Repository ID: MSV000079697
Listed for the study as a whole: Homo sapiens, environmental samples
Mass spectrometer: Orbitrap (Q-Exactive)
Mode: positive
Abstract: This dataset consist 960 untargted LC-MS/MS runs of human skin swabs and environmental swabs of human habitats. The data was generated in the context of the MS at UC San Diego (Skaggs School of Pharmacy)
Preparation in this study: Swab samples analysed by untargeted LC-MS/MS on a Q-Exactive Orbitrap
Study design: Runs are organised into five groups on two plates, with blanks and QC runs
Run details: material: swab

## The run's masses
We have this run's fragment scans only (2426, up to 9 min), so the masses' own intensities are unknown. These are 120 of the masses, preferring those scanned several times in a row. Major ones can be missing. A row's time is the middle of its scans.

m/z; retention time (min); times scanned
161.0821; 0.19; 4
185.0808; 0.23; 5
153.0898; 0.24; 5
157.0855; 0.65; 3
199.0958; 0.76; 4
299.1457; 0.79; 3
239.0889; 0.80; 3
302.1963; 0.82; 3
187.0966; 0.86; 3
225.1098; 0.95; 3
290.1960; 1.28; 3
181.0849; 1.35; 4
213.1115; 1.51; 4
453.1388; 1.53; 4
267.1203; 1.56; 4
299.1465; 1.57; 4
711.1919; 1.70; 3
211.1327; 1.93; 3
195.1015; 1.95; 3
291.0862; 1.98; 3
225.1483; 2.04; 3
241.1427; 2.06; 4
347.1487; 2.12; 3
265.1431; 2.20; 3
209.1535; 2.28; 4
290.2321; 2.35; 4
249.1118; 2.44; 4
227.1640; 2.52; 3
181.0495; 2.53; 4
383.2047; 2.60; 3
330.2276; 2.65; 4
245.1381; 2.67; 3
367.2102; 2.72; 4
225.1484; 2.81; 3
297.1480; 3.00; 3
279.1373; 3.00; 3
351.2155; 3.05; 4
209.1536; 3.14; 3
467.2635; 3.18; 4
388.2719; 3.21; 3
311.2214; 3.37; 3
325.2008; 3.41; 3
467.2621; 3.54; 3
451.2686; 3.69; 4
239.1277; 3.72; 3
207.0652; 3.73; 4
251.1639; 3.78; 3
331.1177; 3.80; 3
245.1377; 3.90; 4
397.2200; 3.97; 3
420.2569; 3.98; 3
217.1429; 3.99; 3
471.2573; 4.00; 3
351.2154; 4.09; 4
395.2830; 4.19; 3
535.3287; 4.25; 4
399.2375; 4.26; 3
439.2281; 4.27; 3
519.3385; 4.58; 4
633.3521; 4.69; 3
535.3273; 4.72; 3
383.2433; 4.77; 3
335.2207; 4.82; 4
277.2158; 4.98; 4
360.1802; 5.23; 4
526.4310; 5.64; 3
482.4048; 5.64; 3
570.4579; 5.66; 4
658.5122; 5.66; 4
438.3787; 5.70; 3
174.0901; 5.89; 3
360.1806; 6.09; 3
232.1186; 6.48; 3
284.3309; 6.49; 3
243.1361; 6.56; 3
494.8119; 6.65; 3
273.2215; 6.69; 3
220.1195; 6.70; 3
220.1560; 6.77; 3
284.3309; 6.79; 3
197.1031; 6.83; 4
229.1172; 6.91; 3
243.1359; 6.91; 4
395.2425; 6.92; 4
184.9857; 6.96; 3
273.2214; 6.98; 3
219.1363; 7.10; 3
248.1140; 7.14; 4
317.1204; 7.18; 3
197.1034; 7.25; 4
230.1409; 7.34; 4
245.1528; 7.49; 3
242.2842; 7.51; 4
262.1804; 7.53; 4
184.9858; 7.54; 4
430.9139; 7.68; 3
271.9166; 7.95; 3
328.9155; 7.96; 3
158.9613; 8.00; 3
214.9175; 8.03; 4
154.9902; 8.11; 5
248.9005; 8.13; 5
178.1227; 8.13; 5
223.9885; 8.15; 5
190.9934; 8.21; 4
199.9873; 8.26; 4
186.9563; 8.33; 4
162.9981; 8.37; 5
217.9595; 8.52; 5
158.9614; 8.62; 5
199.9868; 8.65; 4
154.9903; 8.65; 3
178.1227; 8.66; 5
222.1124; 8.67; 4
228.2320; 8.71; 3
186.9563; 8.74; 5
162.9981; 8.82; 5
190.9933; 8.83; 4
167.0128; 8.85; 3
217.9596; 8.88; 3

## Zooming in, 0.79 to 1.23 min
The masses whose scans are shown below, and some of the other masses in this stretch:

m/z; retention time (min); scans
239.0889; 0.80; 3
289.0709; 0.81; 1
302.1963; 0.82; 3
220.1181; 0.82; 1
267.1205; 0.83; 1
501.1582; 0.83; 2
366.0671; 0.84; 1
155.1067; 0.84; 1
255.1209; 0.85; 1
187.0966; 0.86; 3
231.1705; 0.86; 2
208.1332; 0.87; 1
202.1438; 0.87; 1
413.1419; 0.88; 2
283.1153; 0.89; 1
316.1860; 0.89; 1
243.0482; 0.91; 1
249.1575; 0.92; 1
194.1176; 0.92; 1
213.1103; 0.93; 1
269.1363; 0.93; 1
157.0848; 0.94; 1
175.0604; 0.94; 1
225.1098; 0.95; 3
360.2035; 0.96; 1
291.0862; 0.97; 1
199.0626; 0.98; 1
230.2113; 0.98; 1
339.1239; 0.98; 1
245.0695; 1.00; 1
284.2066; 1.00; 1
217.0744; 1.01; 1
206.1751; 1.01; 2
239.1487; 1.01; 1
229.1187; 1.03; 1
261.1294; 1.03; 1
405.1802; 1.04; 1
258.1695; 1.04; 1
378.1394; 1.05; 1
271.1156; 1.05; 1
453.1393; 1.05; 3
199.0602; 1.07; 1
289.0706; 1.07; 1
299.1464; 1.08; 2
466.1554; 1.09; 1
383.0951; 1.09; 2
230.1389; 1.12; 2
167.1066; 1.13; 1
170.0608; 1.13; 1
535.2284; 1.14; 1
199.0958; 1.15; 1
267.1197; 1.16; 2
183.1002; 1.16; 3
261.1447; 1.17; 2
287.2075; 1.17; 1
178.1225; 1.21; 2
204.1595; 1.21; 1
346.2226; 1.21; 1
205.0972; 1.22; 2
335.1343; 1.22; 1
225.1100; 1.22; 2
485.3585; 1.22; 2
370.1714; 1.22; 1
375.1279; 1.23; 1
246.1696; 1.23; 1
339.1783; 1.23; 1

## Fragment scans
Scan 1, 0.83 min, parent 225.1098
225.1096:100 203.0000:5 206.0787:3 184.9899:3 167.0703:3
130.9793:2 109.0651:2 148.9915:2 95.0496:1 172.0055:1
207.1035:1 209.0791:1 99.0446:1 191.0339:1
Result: Likely formula C10H18O4 ([M+Na]+, ion C10H18NaO4+).

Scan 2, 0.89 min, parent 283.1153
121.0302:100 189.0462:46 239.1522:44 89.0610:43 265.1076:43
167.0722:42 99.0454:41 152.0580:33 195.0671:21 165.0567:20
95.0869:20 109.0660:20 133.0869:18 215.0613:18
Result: Not annotated.

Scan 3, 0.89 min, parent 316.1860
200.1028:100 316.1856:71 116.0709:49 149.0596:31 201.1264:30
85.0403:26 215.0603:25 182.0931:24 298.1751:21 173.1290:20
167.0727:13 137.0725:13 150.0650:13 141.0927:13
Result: Mass differences fit H2O to 298.1751. Low-mass fragments fit 116.0709 C5H10NO2+, 85.0403 C3H5N2O+.

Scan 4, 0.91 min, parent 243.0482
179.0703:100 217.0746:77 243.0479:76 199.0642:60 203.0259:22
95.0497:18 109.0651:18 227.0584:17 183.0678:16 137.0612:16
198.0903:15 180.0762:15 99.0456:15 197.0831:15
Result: Unassigned.

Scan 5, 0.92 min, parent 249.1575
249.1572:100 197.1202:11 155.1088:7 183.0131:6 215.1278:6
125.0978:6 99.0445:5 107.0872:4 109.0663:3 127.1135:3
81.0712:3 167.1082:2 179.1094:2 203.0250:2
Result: The ion is C12H22N2NaO2+. A better scan would help confirm this.

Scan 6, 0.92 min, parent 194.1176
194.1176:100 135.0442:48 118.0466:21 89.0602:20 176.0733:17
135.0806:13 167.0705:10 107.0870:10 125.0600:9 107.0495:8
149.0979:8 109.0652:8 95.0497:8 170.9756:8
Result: The ion is C11H16NO2+.

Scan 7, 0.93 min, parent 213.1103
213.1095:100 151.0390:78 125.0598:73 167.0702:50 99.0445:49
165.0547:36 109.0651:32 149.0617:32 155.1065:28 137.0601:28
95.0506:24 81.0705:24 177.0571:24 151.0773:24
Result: Tentative composition C9H18NaO4+. The call may need more than this one scan.

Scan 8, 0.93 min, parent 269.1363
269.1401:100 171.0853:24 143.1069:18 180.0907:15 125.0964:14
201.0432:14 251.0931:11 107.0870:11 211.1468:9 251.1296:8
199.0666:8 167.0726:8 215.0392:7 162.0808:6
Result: Low-mass fragments fit 143.1069 C8H15O2+.

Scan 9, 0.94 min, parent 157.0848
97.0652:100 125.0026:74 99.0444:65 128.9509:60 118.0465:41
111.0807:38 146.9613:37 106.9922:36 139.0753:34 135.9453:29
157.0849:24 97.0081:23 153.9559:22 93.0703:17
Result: Mass differences fit H2O to 139.0753. Low-mass fragments fit 111.0807 C7H11O+, 99.0444 C5H7O2+, 97.0652 C6H9O+, 93.0703 C7H9+.

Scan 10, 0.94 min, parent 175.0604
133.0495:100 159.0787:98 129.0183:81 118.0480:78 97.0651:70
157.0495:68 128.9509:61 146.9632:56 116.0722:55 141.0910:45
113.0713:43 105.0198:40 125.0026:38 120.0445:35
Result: The ion is C7H11O5+. Much of the strong signal is not assigned to this ion.

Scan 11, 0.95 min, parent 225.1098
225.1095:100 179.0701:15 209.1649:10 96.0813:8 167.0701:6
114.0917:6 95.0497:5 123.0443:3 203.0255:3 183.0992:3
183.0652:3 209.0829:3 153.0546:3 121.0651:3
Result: Likely formula C10H18O4 ([M+Na]+, ion C10H18NaO4+).

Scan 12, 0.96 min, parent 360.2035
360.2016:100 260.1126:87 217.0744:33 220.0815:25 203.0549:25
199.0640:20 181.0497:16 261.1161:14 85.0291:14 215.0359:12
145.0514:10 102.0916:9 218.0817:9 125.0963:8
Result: Low-mass fragments fit 102.0916 C5H12NO+, 85.0291 C4H5O2+.

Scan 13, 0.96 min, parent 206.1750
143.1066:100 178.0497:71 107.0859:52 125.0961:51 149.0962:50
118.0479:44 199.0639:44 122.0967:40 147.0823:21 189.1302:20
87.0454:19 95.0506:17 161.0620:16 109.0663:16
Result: Tentative composition C10H24NO3+.

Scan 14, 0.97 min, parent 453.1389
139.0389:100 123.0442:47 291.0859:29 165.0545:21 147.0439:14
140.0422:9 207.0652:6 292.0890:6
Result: [M+H]+ of C21H24O11; a weak lead is Catechin 7-O-glucopyranoside, OCC1OC(Oc2cc(O)c3c(c2)OC(c2ccc(O)c(O)c2)C(O)C3)C(O)C(O)C1O or something close to it. Confidence 0.50. Likely class: Flavonoids.
Peak formulas, by exact mass: 291.0859 C15H15O6+ (loss of C6H10O5); 207.0652 C11H11O4+; 165.0545 C9H9O3+; 147.0439 C9H7O2+; 139.0389 C7H7O3+; 123.0442 C7H7O2+

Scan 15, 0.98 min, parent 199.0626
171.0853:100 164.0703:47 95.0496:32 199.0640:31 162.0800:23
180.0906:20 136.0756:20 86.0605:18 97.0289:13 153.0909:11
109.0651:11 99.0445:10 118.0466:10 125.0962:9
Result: Low-mass fragments fit 136.0756 C8H10NO+, 109.0651 C7H9O+, 95.0496 C6H7O+, 86.0605 C4H8NO+. Possible markers: 136.0756 (tyrosine immonium).

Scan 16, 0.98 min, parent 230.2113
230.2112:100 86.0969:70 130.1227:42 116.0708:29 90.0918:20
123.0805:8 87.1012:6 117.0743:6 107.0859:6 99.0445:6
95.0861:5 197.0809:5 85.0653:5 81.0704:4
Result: Likely formula C13H27NO2 ([M+H]+, ion C13H28NO2+). Confidence 0.80.
Peak formulas, by exact mass: 230.2112 C13H28NO2+ precursor; 130.1227 C7H16NO+ (loss of C6H12O); 116.0708 C5H10NO2+ (loss of C8H18); 107.0859 C8H11+; 99.0445 C5H7O2+; 95.0861 C7H11+; 90.0918 C4H12NO+ (loss of C9H16O); 86.0969 C5H12N+ (loss of C8H16O2); 85.0653 C5H9O+ (loss of C8H19NO); 81.0704 C6H9+

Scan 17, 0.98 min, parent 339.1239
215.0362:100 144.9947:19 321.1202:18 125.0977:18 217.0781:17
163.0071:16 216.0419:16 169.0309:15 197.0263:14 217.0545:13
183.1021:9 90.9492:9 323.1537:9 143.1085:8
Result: Probably not a sample metabolite as such: iron adduct ion, FeC16H27O4+. A better scan would help confirm this. Confidence 0.73.

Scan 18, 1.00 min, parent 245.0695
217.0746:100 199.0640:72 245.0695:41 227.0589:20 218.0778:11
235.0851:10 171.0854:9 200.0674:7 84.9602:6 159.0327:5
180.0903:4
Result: Likely metal adduct ion. Confidence 0.85.

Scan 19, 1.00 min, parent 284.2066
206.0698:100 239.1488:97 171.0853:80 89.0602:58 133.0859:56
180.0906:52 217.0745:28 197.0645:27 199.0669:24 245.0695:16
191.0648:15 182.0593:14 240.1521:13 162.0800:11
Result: The ion is C12H30NO6+. A better scan would help confirm this.

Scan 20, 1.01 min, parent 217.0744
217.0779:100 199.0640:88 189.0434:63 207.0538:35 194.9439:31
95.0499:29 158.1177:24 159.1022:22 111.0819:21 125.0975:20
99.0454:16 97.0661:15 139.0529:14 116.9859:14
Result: Mass differences fit H2O to 199.0640, C2H4 to 189.0434. Low-mass fragments fit 95.0499 C6H7O+.

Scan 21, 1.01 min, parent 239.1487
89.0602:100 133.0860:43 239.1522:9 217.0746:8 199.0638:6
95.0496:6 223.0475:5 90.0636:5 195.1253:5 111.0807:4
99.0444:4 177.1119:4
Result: [M+H]+ of C10H22O6; a weak lead is pentaethylene glycol, OCCOCCOCCOCCOCCO or something close to it. Confidence 0.58. Likely class: Organooxygen compounds.
Peak formulas, by exact mass: 177.1119 C8H17O4+ (loss of C2H6O2); 133.0860 C6H13O3+ (loss of C4H10O3); 111.0807 C7H11O+; 99.0444 C5H7O2+; 95.0496 C6H7O+; 89.0602 C4H9O2+ (loss of C6H14O4)
Candidates for C10H22O6 [M+H]+, with the chance of each: pentaethylene glycol, OCCOCCOCCOCCOCCO 0.43; not listed 0.57

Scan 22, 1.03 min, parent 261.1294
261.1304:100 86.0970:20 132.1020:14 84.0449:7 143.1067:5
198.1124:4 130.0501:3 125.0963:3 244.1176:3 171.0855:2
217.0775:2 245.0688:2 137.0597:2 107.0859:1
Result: Low-mass fragments fit 107.0859 C8H11+.

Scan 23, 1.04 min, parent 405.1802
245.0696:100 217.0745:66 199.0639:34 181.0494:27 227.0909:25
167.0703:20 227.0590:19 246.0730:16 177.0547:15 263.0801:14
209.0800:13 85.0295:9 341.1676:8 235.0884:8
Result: Formula candidates: C16H29N4O6S+ 0.08.

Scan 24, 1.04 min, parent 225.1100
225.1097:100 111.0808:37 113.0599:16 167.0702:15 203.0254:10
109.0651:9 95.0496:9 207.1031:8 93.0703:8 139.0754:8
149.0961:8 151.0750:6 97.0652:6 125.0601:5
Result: Likely formula C10H18O4 ([M+Na]+, ion C10H18NaO4+). A better scan would help confirm this. Confidence 0.70.
Peak formulas, by exact mass: 225.1097 C10H18NaO4+ precursor; 151.0750 C9H11O2+; 149.0961 C10H13O+; 139.0754 C8H11O2+; 125.0601 C7H9O2+; 113.0599 C6H9O2+ (loss of C4H9NaO2); 111.0808 C7H11O+ (loss of C3H7NaO3); 109.0651 C7H9O+; 97.0652 C6H9O+ (loss of C4H9NaO3); 95.0496 C6H7O+; 93.0703 C7H9+

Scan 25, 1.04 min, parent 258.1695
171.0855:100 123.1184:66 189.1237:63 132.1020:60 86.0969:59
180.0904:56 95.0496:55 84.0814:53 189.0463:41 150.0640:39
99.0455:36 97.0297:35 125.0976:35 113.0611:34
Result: Low-mass fragments fit 132.1020 C6H14NO2+, 95.0496 C6H7O+, 86.0969 C5H12N+, 84.0814 C5H10N+. Possible markers: 86.0969 (leucine or isoleucine immonium), 84.0814 (lysine or pipecolate immonium).

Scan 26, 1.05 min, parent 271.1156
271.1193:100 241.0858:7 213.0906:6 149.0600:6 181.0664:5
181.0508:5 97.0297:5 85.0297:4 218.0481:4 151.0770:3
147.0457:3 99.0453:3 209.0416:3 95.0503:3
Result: No annotation.

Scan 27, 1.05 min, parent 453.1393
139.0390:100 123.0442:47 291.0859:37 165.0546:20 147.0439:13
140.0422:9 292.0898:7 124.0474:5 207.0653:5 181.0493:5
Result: [M+H]+ of C21H24O11; a weak lead is Catechin 7-O-glucopyranoside, OCC1OC(Oc2cc(O)c3c(c2)OC(c2ccc(O)c(O)c2)C(O)C3)C(O)C(O)C1O or something close to it. Confidence 0.50. Likely class: Flavonoids.
Peak formulas, by exact mass: 291.0859 C15H15O6+ (loss of C6H10O5); 207.0653 C11H11O4+; 181.0493 C9H9O4+; 165.0546 C9H9O3+; 147.0439 C9H7O2+; 139.0390 C7H7O3+; 123.0442 C7H7O2+

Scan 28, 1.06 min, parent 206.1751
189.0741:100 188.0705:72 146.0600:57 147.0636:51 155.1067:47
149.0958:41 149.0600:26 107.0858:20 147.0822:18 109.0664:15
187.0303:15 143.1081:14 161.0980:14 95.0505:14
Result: Tentative composition C10H24NO3+. Much of the strong signal is not assigned to this ion.

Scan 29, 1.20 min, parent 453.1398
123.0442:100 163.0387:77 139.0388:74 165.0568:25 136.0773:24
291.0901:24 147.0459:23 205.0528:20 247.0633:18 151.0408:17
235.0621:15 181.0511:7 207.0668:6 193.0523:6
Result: Likely formula C21H24O11 ([M+H]+, ion C21H25O11+). Confidence 0.86. Likely class: Flavonoids. A better scan would help confirm this.
Peak formulas, by exact mass: 163.0387 C9H7O3+; 139.0388 C7H7O3+; 123.0442 C7H7O2+
Candidates for C21H24O11 [M+H]+, with the chance of each: Catechin 7-O-glucopyranoside, OCC1OC(Oc2cc(O)c3c(c2)OC(c2ccc(O)c(O)c2)C(O)C3)C(O)C(O)C1O 0.16; Catechin-5-O-glucoside, OCC1OC(Oc2cc(O)cc3c2CC(O)C(c2ccc(O)c(O)c2)O3)C(O)C(O)C1O 0.10; Catechin 3-O-glucose, OCC1OC(OC2Cc3c(O)cc(O)cc3OC2c2ccc(O)c(O)c2)C(O)C(O)C1O 0.06; Catechin 3'-glucoside, OCC1OC(Oc2cc(C3Oc4cc(O)cc(O)c4CC3O)ccc2O)C(O)C(O)C1O 0.04; Catechin 4'-O-glucopyranoside, OCC1OC(Oc2ccc(C3Oc4cc(O)cc(O)c4CC3O)cc2O)C(O)C(O)C1O 0.03; not listed 0.61

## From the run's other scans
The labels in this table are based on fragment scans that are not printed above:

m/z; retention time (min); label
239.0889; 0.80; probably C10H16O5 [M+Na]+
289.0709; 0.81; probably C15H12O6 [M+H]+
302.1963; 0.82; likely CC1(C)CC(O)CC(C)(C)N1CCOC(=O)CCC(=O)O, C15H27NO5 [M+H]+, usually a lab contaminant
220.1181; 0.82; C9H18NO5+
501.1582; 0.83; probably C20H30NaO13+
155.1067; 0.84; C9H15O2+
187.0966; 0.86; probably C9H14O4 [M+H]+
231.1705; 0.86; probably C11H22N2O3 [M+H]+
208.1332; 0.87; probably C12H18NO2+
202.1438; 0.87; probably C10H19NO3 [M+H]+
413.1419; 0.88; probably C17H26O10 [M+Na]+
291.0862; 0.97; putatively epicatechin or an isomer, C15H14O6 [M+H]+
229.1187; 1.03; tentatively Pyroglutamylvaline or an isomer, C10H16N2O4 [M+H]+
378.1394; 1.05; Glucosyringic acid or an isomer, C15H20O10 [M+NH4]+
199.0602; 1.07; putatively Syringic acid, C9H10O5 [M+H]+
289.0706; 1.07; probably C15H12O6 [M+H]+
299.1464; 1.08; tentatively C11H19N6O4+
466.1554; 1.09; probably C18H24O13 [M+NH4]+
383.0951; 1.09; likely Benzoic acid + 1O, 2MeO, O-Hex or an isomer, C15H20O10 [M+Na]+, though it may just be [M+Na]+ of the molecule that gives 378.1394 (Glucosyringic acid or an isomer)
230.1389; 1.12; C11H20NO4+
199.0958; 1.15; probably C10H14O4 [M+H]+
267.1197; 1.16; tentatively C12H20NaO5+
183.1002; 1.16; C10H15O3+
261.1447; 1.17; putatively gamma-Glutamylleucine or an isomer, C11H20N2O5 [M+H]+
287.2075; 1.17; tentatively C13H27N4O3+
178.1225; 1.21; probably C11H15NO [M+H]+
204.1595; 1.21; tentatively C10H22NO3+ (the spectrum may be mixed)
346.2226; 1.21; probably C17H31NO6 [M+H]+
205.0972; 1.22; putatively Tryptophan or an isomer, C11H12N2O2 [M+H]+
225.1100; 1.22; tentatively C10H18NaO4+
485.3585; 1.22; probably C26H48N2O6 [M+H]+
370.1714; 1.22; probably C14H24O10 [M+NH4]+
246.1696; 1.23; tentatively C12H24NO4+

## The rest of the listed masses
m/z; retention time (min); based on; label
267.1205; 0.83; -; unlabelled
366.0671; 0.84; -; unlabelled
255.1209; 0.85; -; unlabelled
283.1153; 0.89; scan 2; unlabelled
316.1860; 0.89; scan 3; unlabelled
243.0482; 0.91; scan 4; unlabelled
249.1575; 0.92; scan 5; probably C12H22N2NaO2+
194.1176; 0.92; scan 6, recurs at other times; probably C11H16NO2+ (perhaps background, or a peak's tail)
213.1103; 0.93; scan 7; tentatively C9H18NaO4+
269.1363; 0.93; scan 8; unlabelled
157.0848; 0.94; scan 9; unlabelled
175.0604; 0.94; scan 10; probably C7H11O5+ (the spectrum may be mixed)
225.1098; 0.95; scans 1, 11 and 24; probably C10H18O4 [M+Na]+
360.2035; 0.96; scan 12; unlabelled
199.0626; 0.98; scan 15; unlabelled
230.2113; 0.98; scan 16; probably C13H27NO2 [M+H]+
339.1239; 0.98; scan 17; probably an iron adduct ion
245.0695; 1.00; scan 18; probably a metal adduct ion
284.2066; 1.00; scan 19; probably C12H30NO6+
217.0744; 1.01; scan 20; unlabelled
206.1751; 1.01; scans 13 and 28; tentatively C10H24NO3+
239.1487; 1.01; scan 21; tentatively pentaethylene glycol or an isomer, C10H22O6 [M+H]+, usually a lab contaminant
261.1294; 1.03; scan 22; unlabelled
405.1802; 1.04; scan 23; unlabelled
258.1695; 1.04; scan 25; unlabelled
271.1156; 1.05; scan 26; unlabelled
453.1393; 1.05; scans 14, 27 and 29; tentatively Catechin 7-O-glucopyranoside or an isomer, C21H24O11 [M+H]+
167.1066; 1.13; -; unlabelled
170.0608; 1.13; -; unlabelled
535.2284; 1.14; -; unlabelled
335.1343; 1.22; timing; probably [M+H-H2O]+ of the molecule that gives 370.1714 (C14H24O10)
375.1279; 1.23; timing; probably [M+Na]+ of the molecule that gives 370.1714 (C14H24O10)
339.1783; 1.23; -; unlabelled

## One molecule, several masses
- At 1.22 min, 3 masses probably come from one molecule, C14H24O10: 370.1714 [M+NH4]+, 375.1279 [M+Na]+ and 335.1343 [M+H-H2O]+.